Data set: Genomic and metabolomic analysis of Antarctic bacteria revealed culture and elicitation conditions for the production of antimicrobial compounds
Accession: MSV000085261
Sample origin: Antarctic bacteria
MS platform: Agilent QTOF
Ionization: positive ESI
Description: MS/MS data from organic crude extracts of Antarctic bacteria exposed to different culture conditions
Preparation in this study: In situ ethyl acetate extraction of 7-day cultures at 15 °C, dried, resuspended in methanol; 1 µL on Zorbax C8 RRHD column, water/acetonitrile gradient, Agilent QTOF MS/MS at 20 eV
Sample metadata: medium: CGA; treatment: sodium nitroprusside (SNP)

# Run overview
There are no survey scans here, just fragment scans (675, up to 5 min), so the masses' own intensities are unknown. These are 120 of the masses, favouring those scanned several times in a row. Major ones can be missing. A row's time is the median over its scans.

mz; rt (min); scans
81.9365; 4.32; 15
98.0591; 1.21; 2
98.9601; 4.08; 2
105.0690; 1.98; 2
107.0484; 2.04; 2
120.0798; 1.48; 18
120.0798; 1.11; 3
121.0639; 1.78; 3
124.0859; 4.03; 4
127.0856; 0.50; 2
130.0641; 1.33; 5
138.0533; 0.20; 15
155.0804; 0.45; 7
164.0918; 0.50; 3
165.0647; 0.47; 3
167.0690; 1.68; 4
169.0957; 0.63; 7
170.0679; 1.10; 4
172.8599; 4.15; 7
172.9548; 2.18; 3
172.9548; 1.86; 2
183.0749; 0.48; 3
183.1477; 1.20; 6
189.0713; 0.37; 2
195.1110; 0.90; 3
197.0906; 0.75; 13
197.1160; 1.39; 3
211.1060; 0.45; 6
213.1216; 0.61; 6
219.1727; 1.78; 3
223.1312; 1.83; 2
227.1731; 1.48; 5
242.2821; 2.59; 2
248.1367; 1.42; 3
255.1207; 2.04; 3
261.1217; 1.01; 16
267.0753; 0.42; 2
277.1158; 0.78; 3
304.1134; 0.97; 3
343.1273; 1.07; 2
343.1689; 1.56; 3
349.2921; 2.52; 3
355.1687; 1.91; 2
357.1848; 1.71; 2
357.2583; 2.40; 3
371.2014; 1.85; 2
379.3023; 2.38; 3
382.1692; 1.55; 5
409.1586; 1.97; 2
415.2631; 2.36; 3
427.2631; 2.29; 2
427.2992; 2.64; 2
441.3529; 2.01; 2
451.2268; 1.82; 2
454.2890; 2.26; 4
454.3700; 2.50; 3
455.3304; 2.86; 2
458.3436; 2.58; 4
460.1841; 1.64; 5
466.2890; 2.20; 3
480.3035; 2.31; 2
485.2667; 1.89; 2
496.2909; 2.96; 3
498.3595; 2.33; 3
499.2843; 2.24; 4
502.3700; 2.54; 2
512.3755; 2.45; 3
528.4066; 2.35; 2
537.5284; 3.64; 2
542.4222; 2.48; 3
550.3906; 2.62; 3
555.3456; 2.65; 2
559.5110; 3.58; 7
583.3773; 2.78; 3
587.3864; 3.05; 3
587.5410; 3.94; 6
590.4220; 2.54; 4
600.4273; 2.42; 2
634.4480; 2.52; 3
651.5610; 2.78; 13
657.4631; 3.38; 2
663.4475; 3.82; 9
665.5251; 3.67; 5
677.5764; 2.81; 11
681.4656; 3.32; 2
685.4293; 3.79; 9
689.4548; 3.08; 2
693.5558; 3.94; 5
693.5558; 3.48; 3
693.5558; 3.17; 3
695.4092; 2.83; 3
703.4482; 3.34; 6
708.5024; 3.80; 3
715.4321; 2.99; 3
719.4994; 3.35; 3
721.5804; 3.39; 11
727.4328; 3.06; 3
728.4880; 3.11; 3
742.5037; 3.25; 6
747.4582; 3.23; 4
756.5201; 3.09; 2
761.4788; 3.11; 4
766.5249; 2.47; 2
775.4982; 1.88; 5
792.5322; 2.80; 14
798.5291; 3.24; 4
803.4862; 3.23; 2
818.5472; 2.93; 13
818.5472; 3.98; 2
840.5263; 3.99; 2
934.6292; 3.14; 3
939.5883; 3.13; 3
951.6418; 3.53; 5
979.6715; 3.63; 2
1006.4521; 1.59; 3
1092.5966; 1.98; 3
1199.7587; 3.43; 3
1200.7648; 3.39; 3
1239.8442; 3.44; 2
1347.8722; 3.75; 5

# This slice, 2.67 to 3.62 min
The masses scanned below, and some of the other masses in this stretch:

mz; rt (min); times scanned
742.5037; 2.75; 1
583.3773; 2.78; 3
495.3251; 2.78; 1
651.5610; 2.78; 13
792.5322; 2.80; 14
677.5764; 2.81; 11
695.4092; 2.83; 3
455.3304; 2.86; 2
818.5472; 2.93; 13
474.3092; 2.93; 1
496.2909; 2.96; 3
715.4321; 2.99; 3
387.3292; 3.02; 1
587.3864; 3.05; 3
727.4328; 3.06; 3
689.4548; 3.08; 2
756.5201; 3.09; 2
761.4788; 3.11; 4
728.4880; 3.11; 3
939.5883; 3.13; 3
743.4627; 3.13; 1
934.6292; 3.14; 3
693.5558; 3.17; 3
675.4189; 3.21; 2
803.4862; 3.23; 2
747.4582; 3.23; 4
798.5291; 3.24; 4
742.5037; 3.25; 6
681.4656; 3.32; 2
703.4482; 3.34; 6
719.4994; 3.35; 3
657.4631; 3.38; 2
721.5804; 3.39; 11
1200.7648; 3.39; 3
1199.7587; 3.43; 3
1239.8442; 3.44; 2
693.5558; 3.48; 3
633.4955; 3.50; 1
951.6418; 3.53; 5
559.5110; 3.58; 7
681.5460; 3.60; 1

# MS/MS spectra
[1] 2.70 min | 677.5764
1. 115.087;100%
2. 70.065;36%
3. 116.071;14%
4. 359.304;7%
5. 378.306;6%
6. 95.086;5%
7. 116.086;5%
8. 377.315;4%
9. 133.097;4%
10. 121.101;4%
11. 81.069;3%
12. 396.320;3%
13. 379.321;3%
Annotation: [M+H]+ of C41H76N2O5; a weak lead is CCCC=CCC=CCCCCCCCC(=O)OC(CCCCCCCCCCC)CCCCCCCC(=O)NC(CCCN)C(=O)O or something close to it. Estimated probability 0.52.
Annotated peaks:
- 70.065 C4H8N+
- 95.086 C7H11+
- 115.087 C5H11N2O+
- 116.071 C5H10NO2+
- 133.097 C5H13N2O2+
- 359.304 C23H39N2O+
- 377.315 C23H41N2O2+

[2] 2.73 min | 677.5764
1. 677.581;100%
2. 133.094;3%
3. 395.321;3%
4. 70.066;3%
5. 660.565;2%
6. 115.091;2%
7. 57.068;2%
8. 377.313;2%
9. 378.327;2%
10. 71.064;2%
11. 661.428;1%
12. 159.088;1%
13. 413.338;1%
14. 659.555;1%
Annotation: Composition C41H77N2O5+; not identified further. This scan alone may not settle the call.

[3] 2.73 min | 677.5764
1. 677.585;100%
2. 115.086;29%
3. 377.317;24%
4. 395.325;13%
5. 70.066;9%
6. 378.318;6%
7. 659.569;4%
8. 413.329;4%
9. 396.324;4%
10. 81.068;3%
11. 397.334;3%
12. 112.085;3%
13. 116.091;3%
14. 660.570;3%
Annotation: [M+H]+ of C41H76N2O5; a weak lead is CCCCCCCCC=CCCCCCCCC(=O)OC(C=CCCCCCCCC)CCCCCCC(=O)NC(CCCN)C(=O)O or something close to it. This scan alone may not settle the call. Estimated probability 0.51.
Possible structures for C41H76N2O5 [M+H]+ (probability):
- 27% CCCCCCCCC=CCCCCCCCC(=O)OC(C=CCCCCCCCC)CCCCCCC(=O)NC(CCCN)C(=O)O
- 73% none of these
Annotated peaks:
- 70.066 C4H8N+
- 81.068 C6H9+
- 115.086 C5H11N2O+
- 377.317 C23H41N2O2+
- 395.325 C23H43N2O3+
- 397.334 C24H45O4+
- 659.569 C41H75N2O4+ loss of H2O
- 677.585 C41H77N2O5+ (precursor)

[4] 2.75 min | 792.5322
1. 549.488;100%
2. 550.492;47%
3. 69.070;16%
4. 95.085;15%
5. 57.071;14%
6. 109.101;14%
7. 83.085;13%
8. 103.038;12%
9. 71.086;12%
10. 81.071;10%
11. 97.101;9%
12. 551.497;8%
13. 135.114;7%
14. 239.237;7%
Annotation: Fragments with one fitting formula: 109.101 C8H13+, 103.038 C4H7O3+, 97.101 C7H13+, 95.085 C7H11+, 83.085 C6H11+, 81.071 C6H9+, 71.086 C5H11+, 69.070 C5H9+, 57.071 C4H9+. No formula scored well. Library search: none.

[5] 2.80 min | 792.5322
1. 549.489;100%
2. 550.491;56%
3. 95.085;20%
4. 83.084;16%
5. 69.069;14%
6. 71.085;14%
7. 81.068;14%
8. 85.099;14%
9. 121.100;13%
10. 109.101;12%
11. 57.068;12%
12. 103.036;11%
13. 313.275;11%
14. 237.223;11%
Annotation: Fragments with one fitting formula: 83.084 C6H11+, 71.085 C5H11+, 69.069 C5H9+. No formula scored well. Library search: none.

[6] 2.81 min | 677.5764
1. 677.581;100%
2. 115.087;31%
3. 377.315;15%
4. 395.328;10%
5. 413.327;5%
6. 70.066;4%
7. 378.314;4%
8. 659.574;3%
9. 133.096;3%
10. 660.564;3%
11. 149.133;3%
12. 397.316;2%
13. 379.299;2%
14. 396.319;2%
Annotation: [M+H]+ of C41H76N2O5; a weak lead is CCCCCCCCC=CCCCCCCCC(=O)OC(C=CCCCCCCCC)CCCCCCC(=O)NC(CCCN)C(=O)O or something close to it. Estimated probability 0.52.
Possible structures for C41H76N2O5 [M+H]+ (probability):
- 33% CCCCCCCCC=CCCCCCCCC(=O)OC(C=CCCCCCCCC)CCCCCCC(=O)NC(CCCN)C(=O)O
- 67% none of these
Annotated peaks:
- 70.066 C4H8N+
- 115.087 C5H11N2O+
- 133.096 C5H13N2O2+
- 149.133 C11H17+
- 377.315 C23H41N2O2+
- 395.328 C23H43N2O3+
- 413.327 C24H45O5+
- 659.574 C41H75N2O4+ loss of H2O
- 677.581 C41H77N2O5+ (precursor)

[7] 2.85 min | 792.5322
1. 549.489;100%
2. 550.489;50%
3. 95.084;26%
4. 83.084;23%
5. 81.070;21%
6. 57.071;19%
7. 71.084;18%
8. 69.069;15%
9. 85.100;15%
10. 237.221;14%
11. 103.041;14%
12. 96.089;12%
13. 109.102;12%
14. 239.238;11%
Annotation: Fragments with one fitting formula: 109.102 C8H13+, 85.100 C6H13+, 83.084 C6H11+, 81.070 C6H9+, 71.084 C5H11+, 69.069 C5H9+, 57.071 C4H9+. No formula scored well. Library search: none.

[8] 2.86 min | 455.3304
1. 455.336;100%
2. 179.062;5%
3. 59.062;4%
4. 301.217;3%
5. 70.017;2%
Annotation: Ion formula probably C24H48NaO6+. This scan alone may not settle the call.

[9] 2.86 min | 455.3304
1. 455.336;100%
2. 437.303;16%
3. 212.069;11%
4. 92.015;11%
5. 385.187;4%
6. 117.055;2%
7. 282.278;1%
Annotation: Ion formula probably C24H48NaO6+. This scan alone may not settle the call.

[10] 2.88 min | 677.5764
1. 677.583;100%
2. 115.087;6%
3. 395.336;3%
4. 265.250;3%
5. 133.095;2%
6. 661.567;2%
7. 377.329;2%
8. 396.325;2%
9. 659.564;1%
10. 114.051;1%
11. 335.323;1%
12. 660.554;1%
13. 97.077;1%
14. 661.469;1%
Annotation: [M+H]+ of C41H76N2O5; a weak lead is CCCC=CCC=CCCCCCCCC(=O)OC(CCCCCCCCCCC)CCCCCCCC(=O)NC(CCCN)C(=O)O or something close to it. This scan alone may not settle the call. Estimated probability 0.52.
Annotated peaks:
- 97.077 C5H9N2+
- 115.087 C5H11N2O+
- 133.095 C5H13N2O2+
- 265.250 C18H33O+
- 659.564 C41H75N2O4+ loss of H2O
- 660.554 C41H74NO5+ loss of NH3
- 677.583 C41H77N2O5+ (precursor)

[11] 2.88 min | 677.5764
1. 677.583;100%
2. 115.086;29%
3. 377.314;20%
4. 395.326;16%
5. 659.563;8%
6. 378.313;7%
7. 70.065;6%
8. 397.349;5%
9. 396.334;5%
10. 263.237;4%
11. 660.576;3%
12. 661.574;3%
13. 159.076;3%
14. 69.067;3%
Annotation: [M+H]+ of C41H76N2O5; a weak lead is CCCCCCCCC=CCCCCCCCC(=O)OC(C=CCCCCCCCC)CCCCCCC(=O)NC(CCCN)C(=O)O or something close to it. Estimated probability 0.52.
Possible structures for C41H76N2O5 [M+H]+ (probability):
- 33% CCCCCCCCC=CCCCCCCCC(=O)OC(C=CCCCCCCCC)CCCCCCC(=O)NC(CCCN)C(=O)O
- 67% none of these
Annotated peaks:
- 70.065 C4H8N+
- 115.086 C5H11N2O+
- 159.076 C6H11N2O3+
- 263.237 C18H31O+
- 377.314 C23H41N2O2+
- 395.326 C23H43N2O3+
- 677.583 C41H77N2O5+ (precursor)

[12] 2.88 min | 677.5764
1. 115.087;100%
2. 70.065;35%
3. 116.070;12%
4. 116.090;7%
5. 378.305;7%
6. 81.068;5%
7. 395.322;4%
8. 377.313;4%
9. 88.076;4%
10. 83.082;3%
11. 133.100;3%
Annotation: [M+H]+ of C41H76N2O5; a weak lead is CCCC=CCC=CCCCCCCCC(=O)OC(CCCCCCCCCCC)CCCCCCCC(=O)NC(CCCN)C(=O)O or something close to it. Estimated probability 0.52.
Annotated peaks:
- 70.065 C4H8N+
- 115.087 C5H11N2O+
- 116.070 C5H10NO2+
- 395.322 C23H43N2O3+

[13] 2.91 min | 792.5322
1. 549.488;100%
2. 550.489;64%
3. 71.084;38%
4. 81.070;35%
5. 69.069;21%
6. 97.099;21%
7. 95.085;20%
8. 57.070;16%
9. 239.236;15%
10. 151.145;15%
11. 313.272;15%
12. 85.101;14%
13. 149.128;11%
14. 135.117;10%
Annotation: Fragments with one fitting formula: 135.117 C10H15+, 95.085 C7H11+, 85.101 C6H13+, 81.070 C6H9+, 71.084 C5H11+, 69.069 C5H9+, 57.070 C4H9+. No formula scored well. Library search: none.

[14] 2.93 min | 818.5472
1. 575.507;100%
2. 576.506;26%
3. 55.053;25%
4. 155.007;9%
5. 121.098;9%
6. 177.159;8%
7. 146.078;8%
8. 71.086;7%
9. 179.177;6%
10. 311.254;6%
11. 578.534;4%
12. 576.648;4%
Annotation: Fragments with one fitting formula: 71.086 C5H11+, 55.053 C4H7+. No formula scored well. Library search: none.

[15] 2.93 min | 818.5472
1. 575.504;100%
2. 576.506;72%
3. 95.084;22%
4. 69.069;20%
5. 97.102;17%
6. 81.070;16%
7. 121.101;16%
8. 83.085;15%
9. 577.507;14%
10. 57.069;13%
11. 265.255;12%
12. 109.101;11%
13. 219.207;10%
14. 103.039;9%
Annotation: Fragments with one fitting formula: 97.102 C7H13+, 83.085 C6H11+, 81.070 C6H9+, 69.069 C5H9+, 57.069 C4H9+. No formula scored well. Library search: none.

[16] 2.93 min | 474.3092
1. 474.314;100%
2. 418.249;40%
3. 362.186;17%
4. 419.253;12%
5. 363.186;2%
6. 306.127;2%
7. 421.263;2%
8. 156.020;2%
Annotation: Ion formula probably C28H45NO3P+. Estimated probability 0.53.
Possible structures for C28H44NO3P [M+H]+ (probability):
- 13% CC(C)(C)c1ccc(OP(N)(=O)Oc2ccc(C(C)(C)C)cc2C(C)(C)C)c(C(C)(C)C)c1 (in silico)
- 87% none of these
Annotated peaks:
- 306.127 C16H21NO3P+
- 362.186 C20H29NO3P+
- 418.249 C24H37NO3P+ loss of C4H8
- 474.314 C28H45NO3P+ (precursor)

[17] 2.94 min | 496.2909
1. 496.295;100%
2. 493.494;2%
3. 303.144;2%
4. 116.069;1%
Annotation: Ion formula probably C28H44NNaO3P+. This ion alone may not settle the call.

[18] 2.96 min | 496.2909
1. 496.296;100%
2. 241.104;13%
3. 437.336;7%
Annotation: Ion formula probably C28H44NNaO3P+. This ion alone may not settle the call.

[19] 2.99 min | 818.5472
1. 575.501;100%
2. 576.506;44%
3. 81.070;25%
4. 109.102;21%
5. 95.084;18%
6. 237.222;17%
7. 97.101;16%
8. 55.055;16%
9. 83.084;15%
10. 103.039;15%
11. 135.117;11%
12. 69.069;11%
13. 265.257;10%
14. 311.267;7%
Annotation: Fragments with one fitting formula: 135.117 C10H15+, 109.102 C8H13+, 103.039 C4H7O3+, 97.101 C7H13+, 83.084 C6H11+, 81.070 C6H9+, 69.069 C5H9+, 55.055 C4H7+. No formula scored well. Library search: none.

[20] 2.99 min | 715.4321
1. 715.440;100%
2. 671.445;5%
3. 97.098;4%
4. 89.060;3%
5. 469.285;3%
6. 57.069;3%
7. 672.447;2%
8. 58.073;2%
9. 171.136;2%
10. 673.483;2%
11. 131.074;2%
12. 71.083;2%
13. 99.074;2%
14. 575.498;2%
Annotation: Precursor loses CO2 to 671.445. Fragments with one fitting formula: 89.060 C4H9O2+, 57.069 C4H9+. Commonly read as 89.060 (polyethylene glycol unit), though other structures fit. No formula scored well. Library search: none.

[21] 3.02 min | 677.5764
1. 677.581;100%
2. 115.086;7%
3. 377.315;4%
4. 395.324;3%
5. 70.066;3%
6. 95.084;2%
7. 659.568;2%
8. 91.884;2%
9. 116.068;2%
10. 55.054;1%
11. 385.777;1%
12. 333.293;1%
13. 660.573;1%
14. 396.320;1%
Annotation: [M+H]+ of C41H76N2O5; a weak lead is CCCCCCCCC=CCCCCCCCC(=O)OC(C=CCCCCCCCC)CCCCCCC(=O)NC(CCCN)C(=O)O or something close to it. Estimated probability 0.52.
Possible structures for C41H76N2O5 [M+H]+ (probability):
- 33% CCCCCCCCC=CCCCCCCCC(=O)OC(C=CCCCCCCCC)CCCCCCC(=O)NC(CCCN)C(=O)O
- 67% none of these
Annotated peaks:
- 55.054 C4H7+
- 70.066 C4H8N+
- 95.084 C7H11+
- 115.086 C5H11N2O+
- 377.315 C23H41N2O2+
- 395.324 C23H43N2O3+
- 659.568 C41H75N2O4+ loss of H2O
- 677.581 C41H77N2O5+ (precursor)

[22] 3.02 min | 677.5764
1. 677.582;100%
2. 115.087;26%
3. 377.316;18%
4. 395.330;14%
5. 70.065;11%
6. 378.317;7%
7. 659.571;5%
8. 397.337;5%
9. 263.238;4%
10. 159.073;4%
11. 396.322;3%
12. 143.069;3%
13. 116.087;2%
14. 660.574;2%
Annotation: [M+H]+ of C41H76N2O5; a weak lead is CCCCCCCCC=CCCCCCCCC(=O)OC(C=CCCCCCCCC)CCCCCCC(=O)NC(CCCN)C(=O)O or something close to it. This scan alone may not settle the call. Estimated probability 0.52.
Possible structures for C41H76N2O5 [M+H]+ (probability):
- 27% CCCCCCCCC=CCCCCCCCC(=O)OC(C=CCCCCCCCC)CCCCCCC(=O)NC(CCCN)C(=O)O
- 73% none of these
Annotated peaks:
- 70.065 C4H8N+
- 115.087 C5H11N2O+
- 143.069 C7H11O3+
- 263.238 C18H31O+
- 377.316 C23H41N2O2+
- 395.330 C23H43N2O3+
- 659.571 C41H75N2O4+ loss of H2O
- 677.582 C41H77N2O5+ (precursor)

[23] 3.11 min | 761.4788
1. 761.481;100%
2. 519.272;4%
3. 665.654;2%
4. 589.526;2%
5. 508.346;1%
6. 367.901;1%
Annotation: Ion formula probably C41H70NaO11+. This ion alone may not settle the call. Estimated probability 0.79.
Annotated peaks:
- 519.272 C23H44NaO11+
- 761.481 C41H70NaO11+ (precursor)

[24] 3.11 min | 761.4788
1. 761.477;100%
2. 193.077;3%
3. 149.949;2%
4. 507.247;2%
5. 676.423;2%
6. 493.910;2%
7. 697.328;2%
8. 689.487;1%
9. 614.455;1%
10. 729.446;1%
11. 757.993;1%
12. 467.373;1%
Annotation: Ion formula probably C41H70NaO11+. This ion alone may not settle the call.

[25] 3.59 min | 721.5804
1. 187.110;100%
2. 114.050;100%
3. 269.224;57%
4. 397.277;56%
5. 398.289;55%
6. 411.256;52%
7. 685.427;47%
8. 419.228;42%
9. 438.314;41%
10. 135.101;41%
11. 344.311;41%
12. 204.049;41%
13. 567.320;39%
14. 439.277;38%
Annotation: Fragments with one fitting formula: 135.101 C6H15O3+. No formula scored well. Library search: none.

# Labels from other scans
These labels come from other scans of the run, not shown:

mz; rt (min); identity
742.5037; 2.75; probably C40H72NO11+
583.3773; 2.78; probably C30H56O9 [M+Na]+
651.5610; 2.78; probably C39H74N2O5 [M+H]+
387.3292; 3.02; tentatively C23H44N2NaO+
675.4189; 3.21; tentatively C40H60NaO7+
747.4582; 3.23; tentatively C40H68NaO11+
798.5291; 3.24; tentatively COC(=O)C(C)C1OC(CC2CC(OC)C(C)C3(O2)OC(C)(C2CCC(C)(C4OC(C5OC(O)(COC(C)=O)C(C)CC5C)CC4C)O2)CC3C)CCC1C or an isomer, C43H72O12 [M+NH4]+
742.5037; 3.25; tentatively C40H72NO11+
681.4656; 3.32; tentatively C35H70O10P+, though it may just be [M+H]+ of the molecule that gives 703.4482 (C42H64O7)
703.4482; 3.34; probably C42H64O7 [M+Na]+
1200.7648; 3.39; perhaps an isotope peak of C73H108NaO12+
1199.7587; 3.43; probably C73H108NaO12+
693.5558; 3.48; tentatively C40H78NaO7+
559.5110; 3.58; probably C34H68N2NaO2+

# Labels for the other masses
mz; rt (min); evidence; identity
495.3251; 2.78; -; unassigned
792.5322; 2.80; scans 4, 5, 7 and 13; unassigned
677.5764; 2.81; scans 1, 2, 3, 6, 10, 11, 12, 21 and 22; tentatively CCCC=CCC=CCCCCCCCC(=O)OC(CCCCCCCCCCC)CCCCCCCC(=O)NC(CCCN)C(=O)O or an isomer, C41H76N2O5 [M+H]+
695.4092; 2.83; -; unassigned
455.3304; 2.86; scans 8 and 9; tentatively C24H48NaO6+
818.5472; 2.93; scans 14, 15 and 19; unassigned
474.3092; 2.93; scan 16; tentatively C28H45NO3P+
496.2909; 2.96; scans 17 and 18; tentatively C28H44NNaO3P+
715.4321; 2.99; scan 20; unassigned
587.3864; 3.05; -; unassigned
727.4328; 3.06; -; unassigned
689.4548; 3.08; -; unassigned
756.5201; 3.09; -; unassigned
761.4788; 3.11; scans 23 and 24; tentatively C41H70NaO11+
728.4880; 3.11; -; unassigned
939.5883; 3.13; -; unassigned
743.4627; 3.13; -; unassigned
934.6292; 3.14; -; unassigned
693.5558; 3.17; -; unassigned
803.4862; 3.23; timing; probably [M+Na]+ of the molecule that gives 798.5291 (C43H72O12)
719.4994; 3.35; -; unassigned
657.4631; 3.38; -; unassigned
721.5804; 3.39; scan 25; unassigned
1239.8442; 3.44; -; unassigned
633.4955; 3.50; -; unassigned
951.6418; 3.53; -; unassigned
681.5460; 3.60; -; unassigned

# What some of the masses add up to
- At 3.24 min, 2 masses probably come from one molecule, tentatively COC(=O)C(C)C1OC(CC2CC(OC)C(C)C3(O2)OC(C)(C2CCC(C)(C4OC(C5OC(O)(COC(C)=O)C(C)CC5C)CC4C)O2)CC3C)CCC1C or an isomer (C43H72O12): 798.5291 [M+NH4]+ and 803.4862 [M+Na]+.